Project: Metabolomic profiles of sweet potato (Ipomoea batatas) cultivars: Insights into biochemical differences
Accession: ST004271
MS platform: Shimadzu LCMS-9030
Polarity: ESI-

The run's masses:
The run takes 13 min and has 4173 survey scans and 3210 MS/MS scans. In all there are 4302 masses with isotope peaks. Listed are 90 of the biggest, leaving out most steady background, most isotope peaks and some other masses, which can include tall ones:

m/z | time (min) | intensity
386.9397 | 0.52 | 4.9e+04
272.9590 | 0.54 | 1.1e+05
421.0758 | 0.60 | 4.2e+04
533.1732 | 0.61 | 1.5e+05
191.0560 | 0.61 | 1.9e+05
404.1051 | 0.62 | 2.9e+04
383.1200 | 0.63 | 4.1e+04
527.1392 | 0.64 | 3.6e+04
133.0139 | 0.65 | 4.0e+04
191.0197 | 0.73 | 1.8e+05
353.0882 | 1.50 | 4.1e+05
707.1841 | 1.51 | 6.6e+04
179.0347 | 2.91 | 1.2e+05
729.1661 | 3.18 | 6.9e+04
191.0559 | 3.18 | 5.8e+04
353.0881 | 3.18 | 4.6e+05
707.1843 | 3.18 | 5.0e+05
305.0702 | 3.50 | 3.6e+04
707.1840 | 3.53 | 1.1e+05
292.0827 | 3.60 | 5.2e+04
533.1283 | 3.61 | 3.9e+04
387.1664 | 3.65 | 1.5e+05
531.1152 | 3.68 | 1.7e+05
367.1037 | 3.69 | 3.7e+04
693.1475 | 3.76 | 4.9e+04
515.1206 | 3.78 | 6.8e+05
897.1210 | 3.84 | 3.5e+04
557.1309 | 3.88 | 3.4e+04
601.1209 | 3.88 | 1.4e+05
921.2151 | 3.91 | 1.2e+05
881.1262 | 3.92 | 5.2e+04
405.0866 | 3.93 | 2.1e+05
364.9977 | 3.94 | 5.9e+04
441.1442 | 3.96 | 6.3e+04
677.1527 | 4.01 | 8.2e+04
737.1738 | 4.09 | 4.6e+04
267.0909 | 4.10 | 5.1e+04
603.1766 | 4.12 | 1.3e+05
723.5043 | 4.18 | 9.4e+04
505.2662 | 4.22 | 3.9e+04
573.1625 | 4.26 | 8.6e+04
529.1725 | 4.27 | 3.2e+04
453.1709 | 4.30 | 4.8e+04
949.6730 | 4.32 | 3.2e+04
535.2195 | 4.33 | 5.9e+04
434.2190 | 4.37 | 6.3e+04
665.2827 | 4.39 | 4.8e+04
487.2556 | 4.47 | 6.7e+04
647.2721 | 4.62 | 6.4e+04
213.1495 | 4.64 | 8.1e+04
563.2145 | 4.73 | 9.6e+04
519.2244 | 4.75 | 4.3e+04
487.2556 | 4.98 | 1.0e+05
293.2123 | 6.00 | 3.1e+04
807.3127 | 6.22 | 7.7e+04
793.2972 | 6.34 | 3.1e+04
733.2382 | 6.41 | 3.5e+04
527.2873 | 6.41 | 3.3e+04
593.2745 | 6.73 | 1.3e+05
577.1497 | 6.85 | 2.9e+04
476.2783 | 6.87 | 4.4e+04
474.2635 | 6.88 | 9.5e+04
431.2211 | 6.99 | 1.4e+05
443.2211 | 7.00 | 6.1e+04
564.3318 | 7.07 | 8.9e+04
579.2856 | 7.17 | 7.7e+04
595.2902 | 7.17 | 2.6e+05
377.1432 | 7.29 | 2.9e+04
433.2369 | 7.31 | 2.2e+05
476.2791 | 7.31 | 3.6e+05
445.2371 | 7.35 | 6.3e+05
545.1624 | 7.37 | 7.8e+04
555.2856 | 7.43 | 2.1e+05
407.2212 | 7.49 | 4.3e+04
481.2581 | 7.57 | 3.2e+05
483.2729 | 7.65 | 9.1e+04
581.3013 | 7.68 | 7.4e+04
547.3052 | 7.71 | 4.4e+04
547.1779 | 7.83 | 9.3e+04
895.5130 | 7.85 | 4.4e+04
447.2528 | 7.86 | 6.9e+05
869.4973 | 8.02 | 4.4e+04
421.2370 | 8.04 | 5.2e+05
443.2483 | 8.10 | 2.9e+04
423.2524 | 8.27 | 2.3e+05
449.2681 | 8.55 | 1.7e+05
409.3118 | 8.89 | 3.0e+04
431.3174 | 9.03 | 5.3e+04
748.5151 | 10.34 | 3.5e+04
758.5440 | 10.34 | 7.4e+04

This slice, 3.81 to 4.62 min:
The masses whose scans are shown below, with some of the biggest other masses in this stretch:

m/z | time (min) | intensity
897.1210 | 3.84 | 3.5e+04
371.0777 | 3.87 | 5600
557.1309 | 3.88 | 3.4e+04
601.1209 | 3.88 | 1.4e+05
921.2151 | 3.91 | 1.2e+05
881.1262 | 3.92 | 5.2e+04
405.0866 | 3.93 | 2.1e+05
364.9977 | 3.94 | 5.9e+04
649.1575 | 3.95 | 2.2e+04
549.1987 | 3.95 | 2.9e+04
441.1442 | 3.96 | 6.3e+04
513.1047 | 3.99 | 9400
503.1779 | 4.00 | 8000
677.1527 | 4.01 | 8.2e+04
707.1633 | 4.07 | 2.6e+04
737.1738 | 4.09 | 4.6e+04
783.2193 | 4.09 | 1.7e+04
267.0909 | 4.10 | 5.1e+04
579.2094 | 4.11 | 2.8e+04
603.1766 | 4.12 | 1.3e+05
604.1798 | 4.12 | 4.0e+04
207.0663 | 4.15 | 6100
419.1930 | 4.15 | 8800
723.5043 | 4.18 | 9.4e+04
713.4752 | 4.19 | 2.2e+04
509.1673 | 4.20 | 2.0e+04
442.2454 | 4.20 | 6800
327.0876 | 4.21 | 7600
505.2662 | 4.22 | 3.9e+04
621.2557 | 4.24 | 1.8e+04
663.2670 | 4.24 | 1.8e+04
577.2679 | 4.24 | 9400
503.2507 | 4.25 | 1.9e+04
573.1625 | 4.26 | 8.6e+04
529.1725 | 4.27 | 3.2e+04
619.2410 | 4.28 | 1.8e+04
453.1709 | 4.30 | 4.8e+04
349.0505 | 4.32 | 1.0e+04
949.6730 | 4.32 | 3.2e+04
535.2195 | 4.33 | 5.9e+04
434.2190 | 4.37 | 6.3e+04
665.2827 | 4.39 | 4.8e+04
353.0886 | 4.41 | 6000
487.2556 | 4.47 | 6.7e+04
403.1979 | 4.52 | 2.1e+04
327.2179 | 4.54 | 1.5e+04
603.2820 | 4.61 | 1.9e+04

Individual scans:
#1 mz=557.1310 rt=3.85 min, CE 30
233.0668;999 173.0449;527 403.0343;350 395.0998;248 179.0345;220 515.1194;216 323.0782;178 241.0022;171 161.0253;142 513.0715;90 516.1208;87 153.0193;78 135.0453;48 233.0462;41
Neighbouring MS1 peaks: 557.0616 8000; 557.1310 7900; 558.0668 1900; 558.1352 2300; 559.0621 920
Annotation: Likely formula C27H26O13 ([M-H]-, ion C27H25O13-).
Peak assignments:
- 515.1194: C25H23O12- (loss of C2H2O)
- 395.0998: C18H19O10-
- 323.0782: C15H15O8-
- 233.0668: C9H13O7-
- 233.0462: C12H9O5-
- 179.0345: C9H7O4-
- 173.0449: C7H9O5-
- 153.0193: C7H5O4-
- 135.0453: C8H7O2-
Chance of each structure for C27H26O13 [M-H]-:
- CC(=O)OC1CC(O)(C(=O)O)CC(OC(=O)C=Cc2ccc(O)c(O)c2)C1OC(=O)C=Cc1ccc(O)c(O)c1 (in silico) (0.06)
- CC(=O)OC1C(OC(=O)C=Cc2ccc(O)c(O)c2)CC(O)(C(=O)O)CC1OC(=O)C=Cc1ccc(O)c(O)c1 (in silico) (0.05)
- not listed (0.89)

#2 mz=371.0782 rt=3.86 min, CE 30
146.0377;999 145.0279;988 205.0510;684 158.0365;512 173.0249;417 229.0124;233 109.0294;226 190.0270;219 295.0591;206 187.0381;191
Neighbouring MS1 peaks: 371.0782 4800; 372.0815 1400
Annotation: Likely formula C19H16O8 ([M-H]-, ion C19H15O8-).
Peak assignments:
- 295.0591: C17H11O5- (loss of C2H4O3)
- 205.0510: C11H9O4-
- 190.0270: C10H6O4-•
- 158.0365: C10H6O2-•
- 146.0377: C9H6O2-•
- 109.0294: C6H5O2-
Chance of each structure for C19H16O8 [M-H]-:
- COC(=O)C1OC(=O)C(=Cc2ccc(O)c(O)c2)C1c1ccc(O)c(O)c1 (0.07)
- COC(=O)C1C(=Cc2ccc(O)c(O)c2)C(=O)OC1c1ccc(O)c(O)c1 (in silico) (0.07)
- not listed (0.86)

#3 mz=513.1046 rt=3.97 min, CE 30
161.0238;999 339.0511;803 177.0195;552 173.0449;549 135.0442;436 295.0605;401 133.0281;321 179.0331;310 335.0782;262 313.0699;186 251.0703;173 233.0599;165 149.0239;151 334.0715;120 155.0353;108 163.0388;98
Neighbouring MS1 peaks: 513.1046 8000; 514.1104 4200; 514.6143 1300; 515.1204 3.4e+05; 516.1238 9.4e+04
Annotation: Likely formula C25H22O12 ([M-H]-, ion C25H21O12-).
Peak assignments:
- 339.0511: C18H11O7-
- 335.0782: C16H15O8-
- 313.0699: C17H13O6-
- 295.0605: C17H11O5-
- 251.0703: C16H11O3-
- 233.0599: C16H9O2-
- 177.0195: C9H5O4-
- 173.0449: C7H9O5-
- 163.0388: C9H7O3-
- 161.0238: C9H5O3-
- 155.0353: C7H7O4-
- 149.0239: C8H5O3-
- 135.0442: C8H7O2-

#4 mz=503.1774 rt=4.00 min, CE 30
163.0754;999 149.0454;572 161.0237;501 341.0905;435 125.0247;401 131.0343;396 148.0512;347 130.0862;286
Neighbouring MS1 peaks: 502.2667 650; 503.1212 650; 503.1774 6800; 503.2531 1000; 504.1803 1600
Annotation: Composition C22H31O13-; not identified further.
Peak assignments:
- 163.0754: C10H11O2-
- 161.0237: C9H5O3-
- 149.0454: C5H9O5-
- 131.0343: C5H7O4-
- 125.0247: C6H5O3-
Chance of each structure for C21H30O11 [M+HCOO]-:
- Gein, C=CCc1ccc(OC2OC(COC3OCC(O)C(O)C3O)C(O)C(O)C2O)c(OC)c1 (0.23)
- 2-Methoxy-4-allylphenyl 6-O-apio-furanosyl-glucopyranoside, C=CCc1ccc(OC2OC(COC3OCC(O)(CO)C3O)C(O)C(O)C2O)c(OC)c1 (0.05)
- not listed (0.72)

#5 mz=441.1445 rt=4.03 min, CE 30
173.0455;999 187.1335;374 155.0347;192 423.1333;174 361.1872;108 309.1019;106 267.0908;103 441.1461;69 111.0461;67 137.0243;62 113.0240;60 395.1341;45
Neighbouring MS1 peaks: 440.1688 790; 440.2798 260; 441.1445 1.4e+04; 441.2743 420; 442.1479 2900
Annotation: Likely formula C17H30O11S ([M-H]-, ion C17H29O11S-). Likely class: Organooxygen compounds.
Peak assignments:
- 441.1461: precursor
- 423.1333: C17H27O10S- (loss of H2O)
- 361.1872: C17H29O8- (loss of SO3)
- 309.1019: C12H21O7S-
- 267.0908: C10H19O6S-
- 187.1335: C10H19O3-
- 173.0455: C7H9O5-
- 155.0347: C7H7O4-
- 137.0243: C7H5O3-
- 113.0240: C5H5O3-

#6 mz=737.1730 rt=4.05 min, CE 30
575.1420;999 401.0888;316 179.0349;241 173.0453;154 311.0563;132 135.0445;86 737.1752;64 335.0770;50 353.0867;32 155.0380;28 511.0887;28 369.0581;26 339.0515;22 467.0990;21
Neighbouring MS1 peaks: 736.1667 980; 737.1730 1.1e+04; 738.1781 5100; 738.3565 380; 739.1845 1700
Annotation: Likely formula C36H34O17 ([M-H]-, ion C36H33O17-).
Peak assignments:
- 737.1752: precursor
- 575.1420: C27H27O14-
- 401.0888: C20H17O9-
- 335.0770: C16H15O8-
- 311.0563: C17H11O6-
- 179.0349: C9H7O4-
- 173.0453: C7H9O5-
- 135.0445: C8H7O2-

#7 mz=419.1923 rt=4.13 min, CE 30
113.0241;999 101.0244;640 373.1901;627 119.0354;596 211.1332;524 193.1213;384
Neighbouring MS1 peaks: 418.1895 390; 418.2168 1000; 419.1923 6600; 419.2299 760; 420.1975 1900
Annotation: Composition C19H31O10-; not identified further.
Peak assignments:
- 211.1332: C12H19O3-
- 119.0354: C4H7O4-
- 113.0241: C5H5O3-
- 101.0244: C4H5O3-

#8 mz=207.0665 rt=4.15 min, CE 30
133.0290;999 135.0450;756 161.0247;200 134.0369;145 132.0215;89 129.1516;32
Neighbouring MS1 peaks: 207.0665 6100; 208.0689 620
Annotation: C11H12O4, seen as [M-H]-. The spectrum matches Ethyl caffeate, CCOC(=O)C=Cc1ccc(O)c(O)c1 (MSI level 2). (Phenylpropanoids and polyketides / Cinnamic acids and derivatives).
Peak assignments:
- 161.0247: C9H5O3- (loss of C2H6O)
- 135.0450: C8H7O2- (*C=Cc1ccc(O)c(O)c1)
- 134.0369: C8H6O2-•
- 133.0290: C8H5O2- (*C=Cc1ccc(O)c(O)c1)

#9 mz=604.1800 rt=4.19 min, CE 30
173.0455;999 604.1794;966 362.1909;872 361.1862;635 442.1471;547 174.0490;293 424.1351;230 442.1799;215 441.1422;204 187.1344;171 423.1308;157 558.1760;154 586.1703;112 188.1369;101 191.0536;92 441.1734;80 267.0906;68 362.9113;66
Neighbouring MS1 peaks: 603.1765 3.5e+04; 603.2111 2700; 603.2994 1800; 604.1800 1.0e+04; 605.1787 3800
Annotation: Best ion formula, uncertain: C26H35O14S-. What was isolated is the M+1 isotope of that ion.

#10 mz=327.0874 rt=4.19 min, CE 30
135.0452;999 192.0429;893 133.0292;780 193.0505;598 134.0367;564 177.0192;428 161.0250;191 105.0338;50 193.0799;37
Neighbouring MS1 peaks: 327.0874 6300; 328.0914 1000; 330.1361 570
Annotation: Likely formula C18H16O6 ([M-H]-, ion C18H15O6-).
Peak assignments:
- 193.0505: C10H9O4-
- 192.0429: C10H8O4-•
- 177.0192: C9H5O4-
- 161.0250: C9H5O3-
- 135.0452: C8H7O2-
- 134.0367: C8H6O2-•
- 133.0292: C8H5O2-
- 105.0338: C7H5O-
Chance of each structure for C18H16O6 [M-H]-:
- COC(=O)C=Cc1ccc2c(c1)OCC(c1ccc(O)c(O)c1)O2 (in silico) (0.13)
- COC(=O)C=Cc1cc(O)c2c(c1)CC(c1ccc(O)c(O)c1)O2 (0.12)
- not listed (0.75)

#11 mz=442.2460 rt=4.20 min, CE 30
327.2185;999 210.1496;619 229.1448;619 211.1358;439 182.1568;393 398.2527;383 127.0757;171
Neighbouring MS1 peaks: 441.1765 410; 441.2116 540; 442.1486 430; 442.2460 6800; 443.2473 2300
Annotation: Ranked ion formulas (unconfirmed): C22H36NO8- 0.66. Top candidate: [M-H]- of C22H37NO8. Assuming C22H36NO8-: peaks explained: 398.2527 C21H36NO6-, 327.2185 C18H31O5-, 229.1448 C12H21O4-, 210.1496 C12H20NO2-, 127.0757 C7H11O2-.

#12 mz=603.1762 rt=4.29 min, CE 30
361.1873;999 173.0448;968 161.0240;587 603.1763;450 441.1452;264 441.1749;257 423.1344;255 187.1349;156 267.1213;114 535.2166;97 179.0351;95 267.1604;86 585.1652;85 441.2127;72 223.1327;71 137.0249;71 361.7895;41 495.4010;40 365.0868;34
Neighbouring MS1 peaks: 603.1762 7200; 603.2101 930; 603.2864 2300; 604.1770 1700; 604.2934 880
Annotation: Likely formula C26H36O14S ([M-H]-, ion C26H35O14S-).
Peak assignments:
- 603.1763: precursor
- 585.1652: C26H33O13S- (loss of H2O)
- 441.2127: C22H33O9-
- 441.1452: C17H29O11S-
- 423.1344: C17H27O10S-
- 361.1873: C17H29O8-
- 267.1604: C15H23O4-
- 267.1213: C18H19S-
- 223.1327: C13H19O3-
- 187.1349: C10H19O3-
- 179.0351: C9H7O4-
- 173.0448: C7H9O5-
- 161.0240: C9H5O3-
- 137.0249: C7H5O3-

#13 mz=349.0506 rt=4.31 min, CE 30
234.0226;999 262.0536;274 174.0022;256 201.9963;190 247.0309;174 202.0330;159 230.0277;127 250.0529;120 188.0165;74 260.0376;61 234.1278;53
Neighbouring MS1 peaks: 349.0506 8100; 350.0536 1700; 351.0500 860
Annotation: Ranked ion formulas (unconfirmed): C15H13N2O6S- 0.71. Top candidate: [M-H]- of C15H14N2O6S. Assuming C15H13N2O6S-: fragments: 262.0536 C13H12NO3S-, 260.0376 C13H10NO3S-, 250.0529 C12H12NO3S-, 234.0226 C11H8NO3S-, 230.0277 C12H8NO2S-, 202.0330 C11H8NOS-, 188.0165 C10H6NOS-.

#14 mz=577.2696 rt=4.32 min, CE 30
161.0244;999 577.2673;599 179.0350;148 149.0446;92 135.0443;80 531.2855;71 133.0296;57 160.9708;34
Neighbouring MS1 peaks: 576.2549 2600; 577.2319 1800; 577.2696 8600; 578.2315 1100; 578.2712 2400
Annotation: Ranked ion formulas (unconfirmed): C31H40F3N2O3S- 0.35.

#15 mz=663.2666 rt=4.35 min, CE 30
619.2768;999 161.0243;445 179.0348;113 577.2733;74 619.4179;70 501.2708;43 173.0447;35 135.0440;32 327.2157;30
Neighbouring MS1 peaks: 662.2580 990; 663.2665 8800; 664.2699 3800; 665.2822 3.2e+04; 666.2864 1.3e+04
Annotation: Likely formula C33H44O14 ([M-H]-, ion C33H43O14-).
Peak assignments:
- 619.2768: C32H43O12- (loss of CO2)
- 179.0348: C9H7O4-
- 161.0243: C9H5O3-

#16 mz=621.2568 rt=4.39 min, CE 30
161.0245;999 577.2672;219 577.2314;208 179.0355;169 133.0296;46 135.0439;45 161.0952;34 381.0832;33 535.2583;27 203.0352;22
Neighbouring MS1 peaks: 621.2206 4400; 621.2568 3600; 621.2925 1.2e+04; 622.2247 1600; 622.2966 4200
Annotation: Composition C31H41O13-; not identified further.
Peak assignments:
- 577.2672: C30H41O11- (loss of CO2)
- 577.2314: C29H37O12- (loss of C2H4O)
- 179.0355: C9H7O4-
- 161.0245: C9H5O3-
- 133.0296: C8H5O2-

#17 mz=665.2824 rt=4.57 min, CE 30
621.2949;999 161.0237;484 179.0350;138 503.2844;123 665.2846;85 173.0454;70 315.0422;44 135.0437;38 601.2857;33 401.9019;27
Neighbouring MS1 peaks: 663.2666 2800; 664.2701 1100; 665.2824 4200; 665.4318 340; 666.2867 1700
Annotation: Composition C33H45O14-; not identified further.

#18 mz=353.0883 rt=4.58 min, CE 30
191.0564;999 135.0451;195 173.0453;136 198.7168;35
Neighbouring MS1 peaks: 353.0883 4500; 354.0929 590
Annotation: Composition C16H17O9-; not identified further. May be an in-source fragment.
Peak assignments:
- 191.0564: C7H11O6-
- 173.0453: C7H9O5-
- 135.0451: C8H7O2-

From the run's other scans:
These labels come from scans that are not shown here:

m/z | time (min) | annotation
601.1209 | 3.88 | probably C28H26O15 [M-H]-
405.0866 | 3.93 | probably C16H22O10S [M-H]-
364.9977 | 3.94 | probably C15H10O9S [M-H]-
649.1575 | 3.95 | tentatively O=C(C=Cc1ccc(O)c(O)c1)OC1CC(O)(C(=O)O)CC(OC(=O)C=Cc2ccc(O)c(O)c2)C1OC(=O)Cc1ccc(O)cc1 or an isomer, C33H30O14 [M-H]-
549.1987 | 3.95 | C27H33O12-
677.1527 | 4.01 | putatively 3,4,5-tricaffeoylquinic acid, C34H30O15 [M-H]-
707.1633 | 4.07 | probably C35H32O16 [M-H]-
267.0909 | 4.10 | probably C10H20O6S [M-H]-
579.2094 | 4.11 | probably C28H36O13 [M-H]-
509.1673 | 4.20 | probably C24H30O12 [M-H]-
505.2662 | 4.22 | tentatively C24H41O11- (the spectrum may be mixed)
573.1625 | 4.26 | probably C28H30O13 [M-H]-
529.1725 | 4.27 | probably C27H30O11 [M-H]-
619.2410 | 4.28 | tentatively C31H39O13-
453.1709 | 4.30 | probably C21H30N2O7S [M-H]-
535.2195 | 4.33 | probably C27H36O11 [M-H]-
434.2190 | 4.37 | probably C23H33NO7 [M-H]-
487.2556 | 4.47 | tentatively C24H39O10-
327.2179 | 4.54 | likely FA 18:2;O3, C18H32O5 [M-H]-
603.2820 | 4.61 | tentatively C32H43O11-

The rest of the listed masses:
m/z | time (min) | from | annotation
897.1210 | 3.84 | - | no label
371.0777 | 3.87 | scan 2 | probably C19H16O8 [M-H]-
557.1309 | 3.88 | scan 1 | probably C27H26O13 [M-H]-
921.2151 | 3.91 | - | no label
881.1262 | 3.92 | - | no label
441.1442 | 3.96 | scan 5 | probably C17H30O11S [M-H]-
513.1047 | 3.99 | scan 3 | probably C25H22O12 [M-H]-
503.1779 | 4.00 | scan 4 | C22H31O13-
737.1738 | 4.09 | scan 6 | probably C36H34O17 [M-H]-
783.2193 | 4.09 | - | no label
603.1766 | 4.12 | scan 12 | probably C26H36O14S [M-H]-
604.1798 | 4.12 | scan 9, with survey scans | probably an isotope peak of 603.1766
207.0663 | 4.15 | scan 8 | putatively Ethyl caffeate, C11H12O4 [M-H]-
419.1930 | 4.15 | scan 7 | C19H31O10-
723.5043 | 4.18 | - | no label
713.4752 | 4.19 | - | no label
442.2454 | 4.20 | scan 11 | no label
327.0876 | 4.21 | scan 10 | probably C18H16O6 [M-H]-
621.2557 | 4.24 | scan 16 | C31H41O13-
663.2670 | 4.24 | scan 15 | probably C33H44O14 [M-H]-
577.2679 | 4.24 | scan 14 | no label
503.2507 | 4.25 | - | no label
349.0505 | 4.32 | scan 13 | no label
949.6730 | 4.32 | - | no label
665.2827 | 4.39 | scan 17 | probably C33H45O14-
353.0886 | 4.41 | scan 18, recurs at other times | C16H17O9- (perhaps background, or a peak's tail)
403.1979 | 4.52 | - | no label